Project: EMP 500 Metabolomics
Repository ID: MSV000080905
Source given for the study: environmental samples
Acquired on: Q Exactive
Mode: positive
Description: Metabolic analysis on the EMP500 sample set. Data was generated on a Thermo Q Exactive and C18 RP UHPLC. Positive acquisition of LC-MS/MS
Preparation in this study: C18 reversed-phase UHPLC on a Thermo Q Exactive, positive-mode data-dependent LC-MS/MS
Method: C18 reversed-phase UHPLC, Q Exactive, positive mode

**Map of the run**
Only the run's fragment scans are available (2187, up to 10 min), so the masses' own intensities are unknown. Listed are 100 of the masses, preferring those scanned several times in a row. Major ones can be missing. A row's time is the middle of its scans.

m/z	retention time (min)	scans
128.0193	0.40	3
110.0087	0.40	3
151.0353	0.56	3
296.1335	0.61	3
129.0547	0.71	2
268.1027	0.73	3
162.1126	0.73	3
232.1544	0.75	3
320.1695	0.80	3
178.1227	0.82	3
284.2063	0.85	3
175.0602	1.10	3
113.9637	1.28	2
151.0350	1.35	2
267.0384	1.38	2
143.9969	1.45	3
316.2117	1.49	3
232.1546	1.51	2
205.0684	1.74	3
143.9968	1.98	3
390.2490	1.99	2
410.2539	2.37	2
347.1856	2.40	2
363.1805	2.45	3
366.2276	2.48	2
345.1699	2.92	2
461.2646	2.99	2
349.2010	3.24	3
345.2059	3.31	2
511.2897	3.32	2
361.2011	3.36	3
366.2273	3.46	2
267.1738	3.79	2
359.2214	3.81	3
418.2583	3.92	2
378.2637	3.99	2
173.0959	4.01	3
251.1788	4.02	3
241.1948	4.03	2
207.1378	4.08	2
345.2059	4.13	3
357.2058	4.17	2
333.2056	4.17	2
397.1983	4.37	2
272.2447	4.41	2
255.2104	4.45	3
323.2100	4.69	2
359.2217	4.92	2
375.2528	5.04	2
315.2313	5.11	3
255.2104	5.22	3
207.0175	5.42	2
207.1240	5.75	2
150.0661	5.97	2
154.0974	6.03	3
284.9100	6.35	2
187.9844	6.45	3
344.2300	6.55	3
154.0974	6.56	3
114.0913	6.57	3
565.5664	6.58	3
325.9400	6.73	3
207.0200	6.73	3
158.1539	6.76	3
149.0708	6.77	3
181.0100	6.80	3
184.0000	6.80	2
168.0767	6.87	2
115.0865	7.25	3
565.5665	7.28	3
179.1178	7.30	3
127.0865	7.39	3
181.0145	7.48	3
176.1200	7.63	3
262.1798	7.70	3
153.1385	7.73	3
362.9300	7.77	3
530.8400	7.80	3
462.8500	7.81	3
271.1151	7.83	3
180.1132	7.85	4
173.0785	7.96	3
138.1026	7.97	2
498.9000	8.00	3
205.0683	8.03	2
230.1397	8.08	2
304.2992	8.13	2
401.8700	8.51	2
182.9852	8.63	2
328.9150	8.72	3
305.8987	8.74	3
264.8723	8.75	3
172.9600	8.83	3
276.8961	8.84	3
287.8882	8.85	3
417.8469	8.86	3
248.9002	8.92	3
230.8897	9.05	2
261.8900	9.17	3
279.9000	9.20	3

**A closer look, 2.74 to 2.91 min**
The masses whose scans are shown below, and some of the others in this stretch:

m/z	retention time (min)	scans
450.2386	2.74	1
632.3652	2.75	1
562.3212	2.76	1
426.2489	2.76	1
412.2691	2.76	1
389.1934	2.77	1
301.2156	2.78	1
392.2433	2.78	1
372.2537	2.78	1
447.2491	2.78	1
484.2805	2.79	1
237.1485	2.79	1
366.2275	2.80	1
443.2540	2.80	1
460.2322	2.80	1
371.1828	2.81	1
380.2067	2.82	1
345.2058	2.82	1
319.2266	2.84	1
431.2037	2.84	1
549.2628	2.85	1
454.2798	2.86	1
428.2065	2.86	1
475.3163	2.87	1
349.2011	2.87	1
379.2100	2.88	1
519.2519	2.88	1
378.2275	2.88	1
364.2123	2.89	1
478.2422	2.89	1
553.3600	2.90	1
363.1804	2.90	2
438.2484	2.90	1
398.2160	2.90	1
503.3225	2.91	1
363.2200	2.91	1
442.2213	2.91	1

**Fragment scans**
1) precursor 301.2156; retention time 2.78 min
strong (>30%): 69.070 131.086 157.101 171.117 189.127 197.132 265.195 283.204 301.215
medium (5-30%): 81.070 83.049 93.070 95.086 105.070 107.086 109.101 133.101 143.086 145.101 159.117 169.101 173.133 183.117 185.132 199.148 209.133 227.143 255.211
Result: Composition C20H29O2+; not identified further. (p = 1.00).
Peak formulas, by exact mass: 69.070 C5H9+ | 81.070 C6H9+ | 83.049 C5H7O+ | 93.070 C7H9+ | 95.086 C7H11+ | 105.070 C8H9+ (loss of C12H20O2) | 107.086 C8H11+ (loss of C12H18O2) | 109.101 C8H13+ (loss of C12H16O2) | 131.086 C10H11+ (loss of C10H18O2) | 133.101 C10H13+ (loss of C10H16O2) | 143.086 C11H11+ (loss of C9H18O2) | 145.101 C11H13+ (loss of C9H16O2) | 157.101 C12H13+ (loss of C8H16O2) | 159.117 C12H15+ (loss of C8H14O2) | 169.101 C13H13+ (loss of C7H16O2) | 171.117 C13H15+ (loss of C7H14O2) | 173.133 C13H17+ (loss of C7H12O2) | 183.117 C14H15+ (loss of C6H14O2) | 185.132 C14H17+ (loss of C6H12O2) | 189.127 C13H17O+ (loss of C7H12O) | 197.132 C15H17+ (loss of C5H12O2) | 199.148 C15H19+ (loss of C5H10O2) | 227.143 C16H19O+ (loss of C4H10O) | 255.211 C19H27+ (loss of CH2O2) | 265.195 C20H25+ (loss of 2 H2O) | 283.204 C20H27O+ (loss of H2O) | 301.215 C20H29O2+ (precursor)

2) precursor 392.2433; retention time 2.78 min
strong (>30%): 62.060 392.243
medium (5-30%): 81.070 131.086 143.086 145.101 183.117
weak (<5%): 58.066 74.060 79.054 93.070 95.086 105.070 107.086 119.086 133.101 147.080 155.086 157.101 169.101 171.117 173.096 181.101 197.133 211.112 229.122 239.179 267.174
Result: C22H34NO5+; most likely C22H33NO5 as [M+H]+. No structure assigned. (p = 0.83).
Peak formulas, by exact mass: 58.066 C3H8N+ | 62.060 C2H8NO+ | 74.060 C3H8NO+ | 79.054 C6H7+ | 81.070 C6H9+ | 93.070 C7H9+ | 95.086 C7H11+ | 105.070 C8H9+ | 107.086 C8H11+ | 119.086 C9H11+ | 131.086 C10H11+ | 133.101 C10H13+ | 143.086 C11H11+ | 145.101 C11H13+ | 147.080 C10H11O+ | 155.086 C12H11+ | 157.101 C12H13+ | 169.101 C13H13+ | 171.117 C13H15+ | 173.096 C12H13O+ | 181.101 C14H13+ | 183.117 C14H15+ | 197.133 C15H17+ (loss of C7H17NO5) | 211.112 C15H15O+ | 229.122 C15H17O2+ (loss of C7H17NO3) | 239.179 C18H23+ (loss of C4H11NO5) | 267.174 C19H23O+ | 392.243 C22H34NO5+ (precursor)

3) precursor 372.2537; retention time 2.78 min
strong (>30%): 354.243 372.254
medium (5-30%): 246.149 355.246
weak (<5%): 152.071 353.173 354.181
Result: C23H34NO3+; most likely C23H33NO3 as [M+H]+. No structure assigned. (p = 0.91).
Peak formulas, by exact mass: 152.071 C8H10NO2+ | 246.149 C15H20NO2+ (loss of C8H14O) | 354.243 C23H32NO2+ (loss of H2O) | 372.254 C23H34NO3+ (precursor)

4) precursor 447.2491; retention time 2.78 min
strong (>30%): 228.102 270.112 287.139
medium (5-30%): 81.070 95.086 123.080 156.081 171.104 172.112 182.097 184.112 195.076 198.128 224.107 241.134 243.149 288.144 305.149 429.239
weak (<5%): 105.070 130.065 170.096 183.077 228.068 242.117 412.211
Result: C24H35N2O6+; most likely C24H34N2O6 as [M+H]+. No structure assigned. (p = 0.78).
Peak formulas, by exact mass: 81.070 C6H9+ | 95.086 C7H11+ | 105.070 C8H9+ | 123.080 C8H11O+ | 130.065 C9H8N+ | 156.081 C11H10N+ | 170.096 C12H12N+ | 171.104 C12H13N+• | 172.112 C12H14N+ | 182.097 C13H12N+ | 183.077 C8H11N2O3+ | 184.112 C13H14N+ | 195.076 C9H11N2O3+ | 198.128 C14H16N+ | 224.107 C15H14NO+ | 228.102 C14H14NO2+ | 241.134 C15H17N2O+ | 242.117 C15H16NO2+ | 243.149 C15H19N2O+ | 270.112 C16H16NO3+ (loss of C8H19NO3) | 287.139 C16H19N2O3+ (loss of C8H16O3) | 305.149 C16H21N2O4+ (loss of C8H14O2) | 412.211 C24H30NO5+ (loss of H2O + NH3) | 429.239 C24H33N2O5+ (loss of H2O)

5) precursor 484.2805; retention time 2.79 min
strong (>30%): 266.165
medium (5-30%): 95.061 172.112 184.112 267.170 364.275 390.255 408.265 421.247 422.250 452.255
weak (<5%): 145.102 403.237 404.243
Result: Composition C27H38N3O5+; not identified further. Another ion of the same compound would help confirm this. (p = 0.94).
Peak formulas, by exact mass: 95.061 C5H7N2+ | 145.102 C11H13+ | 172.112 C12H14N+ | 184.112 C13H14N+ | 266.165 C17H20N3+ | 364.275 C24H34N3+ (loss of C3H4O5) | 390.255 C25H32N3O+ (loss of C2H6O4) | 403.237 C26H31N2O2+ | 404.243 C23H34NO5+ (loss of C4H4N2) | 408.265 C25H34N3O2+ (loss of C2H4O3) | 421.247 C26H33N2O3+ (loss of CH5NO2) | 452.255 C26H34N3O4+ (loss of CH4O)

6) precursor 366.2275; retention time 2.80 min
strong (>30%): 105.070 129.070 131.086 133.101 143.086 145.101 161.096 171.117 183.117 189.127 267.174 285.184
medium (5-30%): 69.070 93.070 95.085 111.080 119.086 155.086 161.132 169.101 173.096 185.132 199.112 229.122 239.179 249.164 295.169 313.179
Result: C20H32NO5+; most likely C20H28O5 as [M+NH4]+. No structure assigned. (p = 0.99).
Peak formulas, by exact mass: 69.070 C5H9+ | 93.070 C7H9+ | 95.085 C7H11+ | 105.070 C8H9+ | 111.080 C7H11O+ | 119.086 C9H11+ | 129.070 C10H9+ | 131.086 C10H11+ | 133.101 C10H13+ | 143.086 C11H11+ | 145.101 C11H13+ | 155.086 C12H11+ | 161.096 C11H13O+ | 161.132 C12H17+ | 169.101 C13H13+ | 171.117 C13H15+ (loss of C7H17NO5) | 173.096 C12H13O+ (loss of C8H19NO4) | 183.117 C14H15+ | 185.132 C14H17+ (loss of C6H15NO5) | 189.127 C13H17O+ (loss of C7H15NO4) | 199.112 C14H15O+ | 239.179 C18H23+ | 249.164 C19H21+ | 267.174 C19H23O+ | 285.184 C19H25O2+ | 295.169 C20H23O2+ | 313.179 C20H25O3+ (loss of 2 H2O + NH3)

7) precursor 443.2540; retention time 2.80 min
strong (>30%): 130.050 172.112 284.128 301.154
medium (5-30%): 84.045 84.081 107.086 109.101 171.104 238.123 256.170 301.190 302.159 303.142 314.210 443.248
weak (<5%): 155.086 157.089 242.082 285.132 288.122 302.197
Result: Composition C25H35N2O5+; not identified further. (p = 1.00).
Peak formulas, by exact mass: 84.045 C4H6NO+ | 84.081 C5H10N+ | 107.086 C8H11+ | 109.101 C8H13+ | 130.050 C5H8NO3+ | 155.086 C12H11+ | 172.112 C12H14N+ | 238.123 C16H16NO+ | 242.082 C14H12NO3+ | 256.170 C17H22NO+ (loss of C8H13NO4) | 284.128 C17H18NO3+ (loss of C8H17NO2) | 288.122 C16H18NO4+ (loss of C9H17NO) | 301.154 C17H21N2O3+ (loss of C8H14O2) | 301.190 C18H25N2O2+ (loss of C7H10O3) | 302.197 C15H28NO5+ (loss of C10H7N) | 314.210 C20H28NO2+ (loss of C5H7NO3)

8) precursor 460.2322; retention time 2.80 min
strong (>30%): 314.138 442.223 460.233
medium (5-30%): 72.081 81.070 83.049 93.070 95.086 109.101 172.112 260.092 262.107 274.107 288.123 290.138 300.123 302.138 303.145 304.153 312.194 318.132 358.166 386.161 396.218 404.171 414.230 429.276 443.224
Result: Composition C25H34NO7+; not identified further. (p = 0.96).
Peak formulas, by exact mass: 72.081 C4H10N+ | 81.070 C6H9+ | 83.049 C5H7O+ | 93.070 C7H9+ | 95.086 C7H11+ | 109.101 C8H13+ | 172.112 C12H14N+ | 260.092 C14H14NO4+ | 262.107 C14H16NO4+ (loss of C11H18O3) | 274.107 C15H16NO4+ (loss of C10H18O3) | 288.123 C16H18NO4+ (loss of C9H16O3) | 290.138 C16H20NO4+ (loss of C9H14O3) | 300.123 C17H18NO4+ (loss of C8H16O3) | 302.138 C17H20NO4+ (loss of C8H14O3) | 303.145 C14H23O7+ (loss of C11H11N) | 304.153 C17H22NO4+ (loss of C8H12O3) | 312.194 C20H26NO2+ (loss of C5H8O5) | 314.138 C18H20NO4+ (loss of C7H14O3) | 318.132 C17H20NO5+ (loss of C8H14O2) | 358.166 C20H24NO5+ (loss of C5H10O2) | 386.161 C21H24NO6+ (loss of C4H10O) | 396.218 C24H30NO4+ (loss of CH2O2 + H2O) | 404.171 C21H26NO7+ (loss of C4H8) | 442.223 C25H32NO6+ (loss of H2O) | 460.233 C25H34NO7+ (precursor)

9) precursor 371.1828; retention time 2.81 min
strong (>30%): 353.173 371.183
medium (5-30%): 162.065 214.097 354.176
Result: Comes out with scan 6, and the two masses fit one molecule, C20H28O5, as [M+NH4]+ there and [M+Na]+ here. So this ion is probably C20H28NaO5+.
Candidates for C20H28O5 [M+Na]+, with the chance of each: 0.12 CC(C)=CCCC(=CCCC(C)=CCC1(O)OC(=O)C=C1C)C(=O)O | 0.88 other
Peak formulas, by exact mass: 353.173 C20H26NaO4+ (loss of H2O) | 371.183 C20H28NaO5+ (precursor)

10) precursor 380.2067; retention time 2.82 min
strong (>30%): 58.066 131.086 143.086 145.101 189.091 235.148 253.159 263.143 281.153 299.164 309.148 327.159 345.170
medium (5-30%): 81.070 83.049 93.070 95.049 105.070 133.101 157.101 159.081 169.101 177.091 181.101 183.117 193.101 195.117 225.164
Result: Composition C20H30NO6+; not identified further. (p = 1.00).
Peak formulas, by exact mass: 81.070 C6H9+ | 83.049 C5H7O+ | 93.070 C7H9+ | 95.049 C6H7O+ | 105.070 C8H9+ | 131.086 C10H11+ | 133.101 C10H13+ | 143.086 C11H11+ | 145.101 C11H13+ | 157.101 C12H13+ | 159.081 C11H11O+ | 169.101 C13H13+ | 177.091 C11H13O2+ | 181.101 C14H13+ | 183.117 C14H15+ (loss of C6H15NO6) | 189.091 C12H13O2+ (loss of C8H17NO4) | 193.101 C15H13+ | 195.117 C15H15+ | 225.164 C17H21+ (loss of C3H9NO6) | 235.148 C18H19+ | 253.159 C18H21O+ | 263.143 C19H19O+ | 281.153 C19H21O2+ | 299.164 C19H23O3+ | 309.148 C20H21O3+ | 327.159 C20H23O4+ (loss of 2 H2O + NH3) | 345.170 C20H25O5+ (loss of H2O + NH3)

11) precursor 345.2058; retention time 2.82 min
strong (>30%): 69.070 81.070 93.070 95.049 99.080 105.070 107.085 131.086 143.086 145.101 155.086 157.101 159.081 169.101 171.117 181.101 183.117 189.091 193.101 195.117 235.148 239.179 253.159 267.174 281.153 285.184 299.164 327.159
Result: C21H29O4+; most likely C21H28O4 as [M+H]+. No structure assigned. (p = 0.74).
Candidates for C21H28O4 [M+H]+, with the chance of each: 0.20 CC(=O)OC1CCC2(C)C(=CC(=O)C3C4CCC(=O)C4(C)CCC32)C1 | 0.05 CC(=O)OC1CCC2(C)C(=CC(=O)C3C4CC(=O)CC4(C)CCC32)C1 | 0.04 CC(=O)OC1CCC2(C)C(=CCC3C4CCC(=O)C4(C)CC(=O)C32)C1 | 0.71 other
Peak formulas, by exact mass: 69.070 C5H9+ | 81.070 C6H9+ | 93.070 C7H9+ | 95.049 C6H7O+ | 99.080 C6H11O+ | 105.070 C8H9+ | 107.085 C8H11+ | 131.086 C10H11+ | 143.086 C11H11+ | 145.101 C11H13+ | 155.086 C12H11+ (loss of C9H18O4) | 157.101 C12H13+ (loss of C9H16O4) | 159.081 C11H11O+ (loss of C10H18O3) | 169.101 C13H13+ (loss of C8H16O4) | 171.117 C13H15+ (loss of C8H14O4) | 181.101 C14H13+ (loss of C7H16O4) | 183.117 C14H15+ (loss of C7H14O4) | 189.091 C12H13O2+ (loss of C9H16O2) | 195.117 C15H15+ (loss of C6H14O4) | 235.148 C18H19+ | 239.179 C18H23+ (loss of C3H6O4) | 253.159 C18H21O+ (loss of C3H8O3) | 267.174 C19H23O+ (loss of C2H6O3) | 281.153 C19H21O2+ | 285.184 C19H25O2+ (loss of C2H4O2) | 299.164 C19H23O3+ (loss of C2H6O)

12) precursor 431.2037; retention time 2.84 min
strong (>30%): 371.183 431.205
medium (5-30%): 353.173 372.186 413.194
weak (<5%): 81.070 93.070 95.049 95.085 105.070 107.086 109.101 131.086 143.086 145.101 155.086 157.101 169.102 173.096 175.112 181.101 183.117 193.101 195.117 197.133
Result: C22H32NaO7+; most likely C22H32O7 as [M+Na]+. No structure assigned. (p = 0.97).
Peak formulas, by exact mass: 81.070 C6H9+ | 93.070 C7H9+ | 95.049 C6H7O+ | 95.085 C7H11+ | 105.070 C8H9+ | 107.086 C8H11+ | 109.101 C8H13+ | 131.086 C10H11+ | 143.086 C11H11+ | 145.101 C11H13+ | 155.086 C12H11+ | 157.101 C12H13+ | 169.102 C13H13+ | 173.096 C12H13O+ | 175.112 C12H15O+ | 181.101 C14H13+ | 183.117 C14H15+ | 193.101 C15H13+ | 195.117 C15H15+ | 197.133 C15H17+ | 353.173 C20H26NaO4+ (loss of C2H6O3) | 371.183 C20H28NaO5+ (loss of C2H4O2) | 413.194 C22H30NaO6+ (loss of H2O) | 431.205 C22H32NaO7+ (precursor)

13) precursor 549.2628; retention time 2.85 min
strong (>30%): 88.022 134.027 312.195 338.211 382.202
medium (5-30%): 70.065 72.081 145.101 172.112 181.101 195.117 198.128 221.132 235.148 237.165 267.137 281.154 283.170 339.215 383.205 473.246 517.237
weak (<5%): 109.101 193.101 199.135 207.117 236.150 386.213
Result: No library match. Candidate ion formulas, none certain: C28H41N2O7S+ 0.22. Neutral losses: CH4O to 517.237. By mass alone: 172.112 C12H14N+, 145.101 C11H13+, 72.081 C4H10N+, 70.065 C4H8N+.

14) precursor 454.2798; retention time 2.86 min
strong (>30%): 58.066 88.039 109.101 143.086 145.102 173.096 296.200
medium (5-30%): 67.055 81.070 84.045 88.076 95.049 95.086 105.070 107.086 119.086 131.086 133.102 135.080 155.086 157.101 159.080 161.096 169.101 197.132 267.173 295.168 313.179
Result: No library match. No formula scored well. By mass alone: 169.101 C13H13+, 157.101 C12H13+, 155.086 C12H11+, 145.102 C11H13+, 143.086 C11H11+, 133.102 C10H13+, 131.086 C10H11+, 119.086 C9H11+, 109.101 C8H13+, 107.086 C8H11+, 105.070 C8H9+, 95.086 C7H11+, 95.049 C6H7O+, 88.076 C4H10NO+, 88.039 C3H6NO2+, 84.045 C4H6NO+, 81.070 C6H9+, 67.055 C5H7+, 58.066 C3H8N+.

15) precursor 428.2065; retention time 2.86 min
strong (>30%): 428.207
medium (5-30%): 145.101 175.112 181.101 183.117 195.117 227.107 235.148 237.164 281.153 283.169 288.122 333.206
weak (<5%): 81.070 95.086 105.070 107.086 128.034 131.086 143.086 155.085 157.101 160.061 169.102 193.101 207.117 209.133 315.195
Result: Ion formula probably C24H30NO6+. (p = 0.89).
Peak formulas, by exact mass: 81.070 C6H9+ | 95.086 C7H11+ | 105.070 C8H9+ | 107.086 C8H11+ | 128.034 C5H6NO3+ | 131.086 C10H11+ | 143.086 C11H11+ | 145.101 C11H13+ | 155.085 C12H11+ | 157.101 C12H13+ | 160.061 C6H10NO4+ | 169.102 C13H13+ | 175.112 C12H15O+ | 181.101 C14H13+ | 183.117 C14H15+ | 193.101 C15H13+ | 195.117 C15H15+ | 207.117 C16H15+ | 209.133 C16H17+ | 227.107 C15H15O2+ | 235.148 C18H19+ (loss of C6H11NO6) | 237.164 C18H21+ (loss of C6H9NO6) | 281.153 C19H21O2+ (loss of C5H9NO4) | 283.169 C19H23O2+ (loss of C5H7NO4) | 288.122 C16H18NO4+ (loss of C8H12O2) | 315.195 C20H27O3+ (loss of C4H3NO3) | 428.207 C24H30NO6+ (precursor)

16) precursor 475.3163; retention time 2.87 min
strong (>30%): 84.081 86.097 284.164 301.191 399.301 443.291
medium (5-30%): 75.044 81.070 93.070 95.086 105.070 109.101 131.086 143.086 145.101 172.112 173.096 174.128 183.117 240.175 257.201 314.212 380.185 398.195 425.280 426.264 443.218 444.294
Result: C27H43N2O5+; most likely C27H42N2O5 as [M+H]+. No structure assigned. (p = 0.77).
Peak formulas, by exact mass: 75.044 C3H7O2+ | 81.070 C6H9+ | 84.081 C5H10N+ | 86.097 C5H12N+ | 93.070 C7H9+ | 95.086 C7H11+ | 105.070 C8H9+ | 109.101 C8H13+ | 131.086 C10H11+ | 143.086 C11H11+ | 145.101 C11H13+ | 172.112 C12H14N+ | 173.096 C12H13O+ | 174.128 C12H16N+ | 183.117 C14H15+ | 240.175 C17H22N+ | 257.201 C17H25N2+ | 284.164 C18H22NO2+ (loss of C9H21NO3) | 301.191 C18H25N2O2+ (loss of C9H18O3) | 314.212 C20H28NO2+ (loss of C7H15NO3) | 399.301 C25H39N2O2+ (loss of C2H4O3) | 425.280 C26H37N2O3+ | 426.264 C26H36NO4+ | 443.291 C26H39N2O4+ (loss of CH4O)

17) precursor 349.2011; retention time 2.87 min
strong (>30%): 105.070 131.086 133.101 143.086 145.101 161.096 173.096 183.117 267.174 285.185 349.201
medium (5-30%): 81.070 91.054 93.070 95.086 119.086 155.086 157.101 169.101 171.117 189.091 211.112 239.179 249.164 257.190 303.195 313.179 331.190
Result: Comes out with scan 6, and the two masses fit one molecule, C20H28O5, as [M+NH4]+ there and [M+H]+ here. That would make the ion C20H29O5+.
Peak formulas, by exact mass: 81.070 C6H9+ | 91.054 C7H7+ | 93.070 C7H9+ | 95.086 C7H11+ | 105.070 C8H9+ | 119.086 C9H11+ | 131.086 C10H11+ | 133.101 C10H13+ | 143.086 C11H11+ | 145.101 C11H13+ | 155.086 C12H11+ (loss of C8H18O5) | 157.101 C12H13+ (loss of C8H16O5) | 161.096 C11H13O+ (loss of C9H16O4) | 169.101 C13H13+ (loss of C7H16O5) | 171.117 C13H15+ (loss of C7H14O5) | 173.096 C12H13O+ (loss of C8H16O4) | 183.117 C14H15+ (loss of C6H14O5) | 189.091 C12H13O2+ (loss of C8H16O3) | 239.179 C18H23+ (loss of C2H6O5) | 249.164 C19H21+ | 257.190 C18H25O+ (loss of C2H4O4) | 267.174 C19H23O+ | 285.185 C19H25O2+ (loss of CH2O2 + H2O) | 303.195 C19H27O3+ (loss of CH2O2) | 313.179 C20H25O3+ (loss of 2 H2O) | 331.190 C20H27O4+ (loss of H2O) | 349.201 C20H29O5+ (precursor)

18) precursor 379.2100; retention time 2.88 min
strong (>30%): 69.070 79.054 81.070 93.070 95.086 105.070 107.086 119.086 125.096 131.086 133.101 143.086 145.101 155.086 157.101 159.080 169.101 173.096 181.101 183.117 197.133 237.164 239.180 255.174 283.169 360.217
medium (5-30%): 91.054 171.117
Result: C21H31O6+; most likely C21H30O6 as [M+H]+. No structure assigned. (p = 0.90).
Peak formulas, by exact mass: 69.070 C5H9+ | 79.054 C6H7+ | 81.070 C6H9+ | 91.054 C7H7+ | 93.070 C7H9+ | 95.086 C7H11+ | 105.070 C8H9+ | 107.086 C8H11+ | 119.086 C9H11+ | 125.096 C8H13O+ | 131.086 C10H11+ | 133.101 C10H13+ | 143.086 C11H11+ | 145.101 C11H13+ | 155.086 C12H11+ | 157.101 C12H13+ | 159.080 C11H11O+ | 169.101 C13H13+ | 171.117 C13H15+ | 173.096 C12H13O+ | 181.101 C14H13+ | 183.117 C14H15+ (loss of C7H16O6) | 197.133 C15H17+ (loss of C6H14O6) | 237.164 C18H21+ | 239.180 C18H23+ (loss of C3H8O6) | 255.174 C18H23O+ (loss of C3H8O5) | 283.169 C19H23O2+

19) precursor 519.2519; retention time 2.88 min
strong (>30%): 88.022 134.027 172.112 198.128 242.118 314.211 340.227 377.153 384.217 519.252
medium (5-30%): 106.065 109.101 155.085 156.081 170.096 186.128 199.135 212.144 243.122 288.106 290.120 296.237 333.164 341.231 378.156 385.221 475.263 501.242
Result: C27H39N2O6S+; most likely C27H38N2O6S as [M+H]+. No structure assigned. (p = 0.76).
Peak formulas, by exact mass: 88.022 C3H6NS+ | 106.065 C7H8N+ | 109.101 C8H13+ | 134.027 C4H8NO2S+ | 155.085 C12H11+ | 156.081 C11H10N+ | 170.096 C12H12N+ | 172.112 C12H14N+ | 186.128 C13H16N+ | 198.128 C14H16N+ | 199.135 C14H17N+• | 212.144 C15H18N+ | 242.118 C15H16NO2+ | 288.106 C16H18NO2S+ | 290.120 C16H20NO2S+ | 296.237 C21H30N+ | 314.211 C20H28NO2+ | 333.164 C18H25N2O2S+ (loss of C9H14O4) | 340.227 C22H30NO2+ (loss of C5H9NO4S) | 377.153 C19H25N2O4S+ (loss of C8H14O2) | 384.217 C23H30NO4+ (loss of C4H9NO2S) | 475.263 C26H39N2O4S+ (loss of CO2) | 501.242 C27H37N2O5S+ (loss of H2O) | 519.252 C27H39N2O6S+ (precursor)

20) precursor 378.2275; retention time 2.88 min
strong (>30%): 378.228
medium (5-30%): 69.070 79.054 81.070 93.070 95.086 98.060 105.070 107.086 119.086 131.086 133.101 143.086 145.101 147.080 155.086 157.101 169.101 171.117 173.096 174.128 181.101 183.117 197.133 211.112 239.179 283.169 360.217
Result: C21H32NO5+; most likely C21H31NO5 as [M+H]+. No structure assigned. (p = 0.83).
Peak formulas, by exact mass: 69.070 C5H9+ | 79.054 C6H7+ | 81.070 C6H9+ | 93.070 C7H9+ | 95.086 C7H11+ | 98.060 C5H8NO+ | 105.070 C8H9+ | 107.086 C8H11+ | 119.086 C9H11+ | 131.086 C10H11+ | 133.101 C10H13+ | 143.086 C11H11+ | 145.101 C11H13+ | 147.080 C10H11O+ | 155.086 C12H11+ | 157.101 C12H13+ | 169.101 C13H13+ | 171.117 C13H15+ | 173.096 C12H13O+ | 174.128 C12H16N+ | 181.101 C14H13+ | 183.117 C14H15+ (loss of C7H17NO5) | 197.133 C15H17+ (loss of C6H15NO5) | 239.179 C18H23+ (loss of C3H9NO5) | 283.169 C19H23O2+ | 360.217 C21H30NO4+ (loss of H2O) | 378.228 C21H32NO5+ (precursor)

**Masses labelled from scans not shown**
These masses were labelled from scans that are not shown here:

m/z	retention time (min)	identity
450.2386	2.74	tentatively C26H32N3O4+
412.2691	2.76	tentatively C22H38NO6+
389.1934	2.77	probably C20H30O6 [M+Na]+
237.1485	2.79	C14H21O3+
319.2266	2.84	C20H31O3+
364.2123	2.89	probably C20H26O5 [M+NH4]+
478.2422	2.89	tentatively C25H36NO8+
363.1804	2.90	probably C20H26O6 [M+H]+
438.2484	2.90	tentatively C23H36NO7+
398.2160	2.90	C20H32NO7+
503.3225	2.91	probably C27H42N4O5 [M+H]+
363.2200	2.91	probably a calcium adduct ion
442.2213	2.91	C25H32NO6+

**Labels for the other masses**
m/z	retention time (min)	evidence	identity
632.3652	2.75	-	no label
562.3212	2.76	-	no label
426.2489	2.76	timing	probably [M+NH4]+ of the molecule that gives 431.2037 (C22H32O7)
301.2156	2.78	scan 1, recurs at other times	C20H29O2+ (perhaps background, or a peak's tail)
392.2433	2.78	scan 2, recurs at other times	probably C22H33NO5 [M+H]+ (perhaps background, or a peak's tail)
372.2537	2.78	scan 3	probably C23H33NO3 [M+H]+
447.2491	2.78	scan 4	probably C24H34N2O6 [M+H]+
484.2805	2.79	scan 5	probably C27H38N3O5+
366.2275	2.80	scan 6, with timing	probably [M+NH4]+ of the molecule that gives 349.2011 (C20H28O5)
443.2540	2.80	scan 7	C25H35N2O5+
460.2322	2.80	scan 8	C25H34NO7+
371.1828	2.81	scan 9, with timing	probably [M+Na]+ of the molecule that gives 349.2011 (C20H28O5)
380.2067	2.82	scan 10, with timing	probably [M+NH4]+ of the molecule that gives 363.1804 (C20H26O6)
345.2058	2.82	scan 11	probably C21H28O4 [M+H]+
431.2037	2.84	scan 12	probably C22H32O7 [M+Na]+
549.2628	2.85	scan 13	no label
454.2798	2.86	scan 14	no label
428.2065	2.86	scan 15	tentatively C24H30NO6+
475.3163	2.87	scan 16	probably C27H42N2O5 [M+H]+
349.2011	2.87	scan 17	probably C20H28O5 [M+H]+
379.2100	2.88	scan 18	probably C21H30O6 [M+H]+
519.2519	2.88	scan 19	probably C27H38N2O6S [M+H]+
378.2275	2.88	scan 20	probably C21H31NO5 [M+H]+
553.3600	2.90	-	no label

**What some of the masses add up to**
- At 2.84 min, 2 masses probably come from one molecule, C22H32O7: 431.2037 [M+Na]+ and 426.2489 [M+NH4]+.
- At 2.87 min, 3 masses probably come from one molecule, C20H28O5: 349.2011 [M+H]+, 371.1828 [M+Na]+ and 366.2275 [M+NH4]+.
- At 2.90 min, 2 masses probably come from one molecule, C20H26O6: 363.1804 [M+H]+ and 380.2067 [M+NH4]+.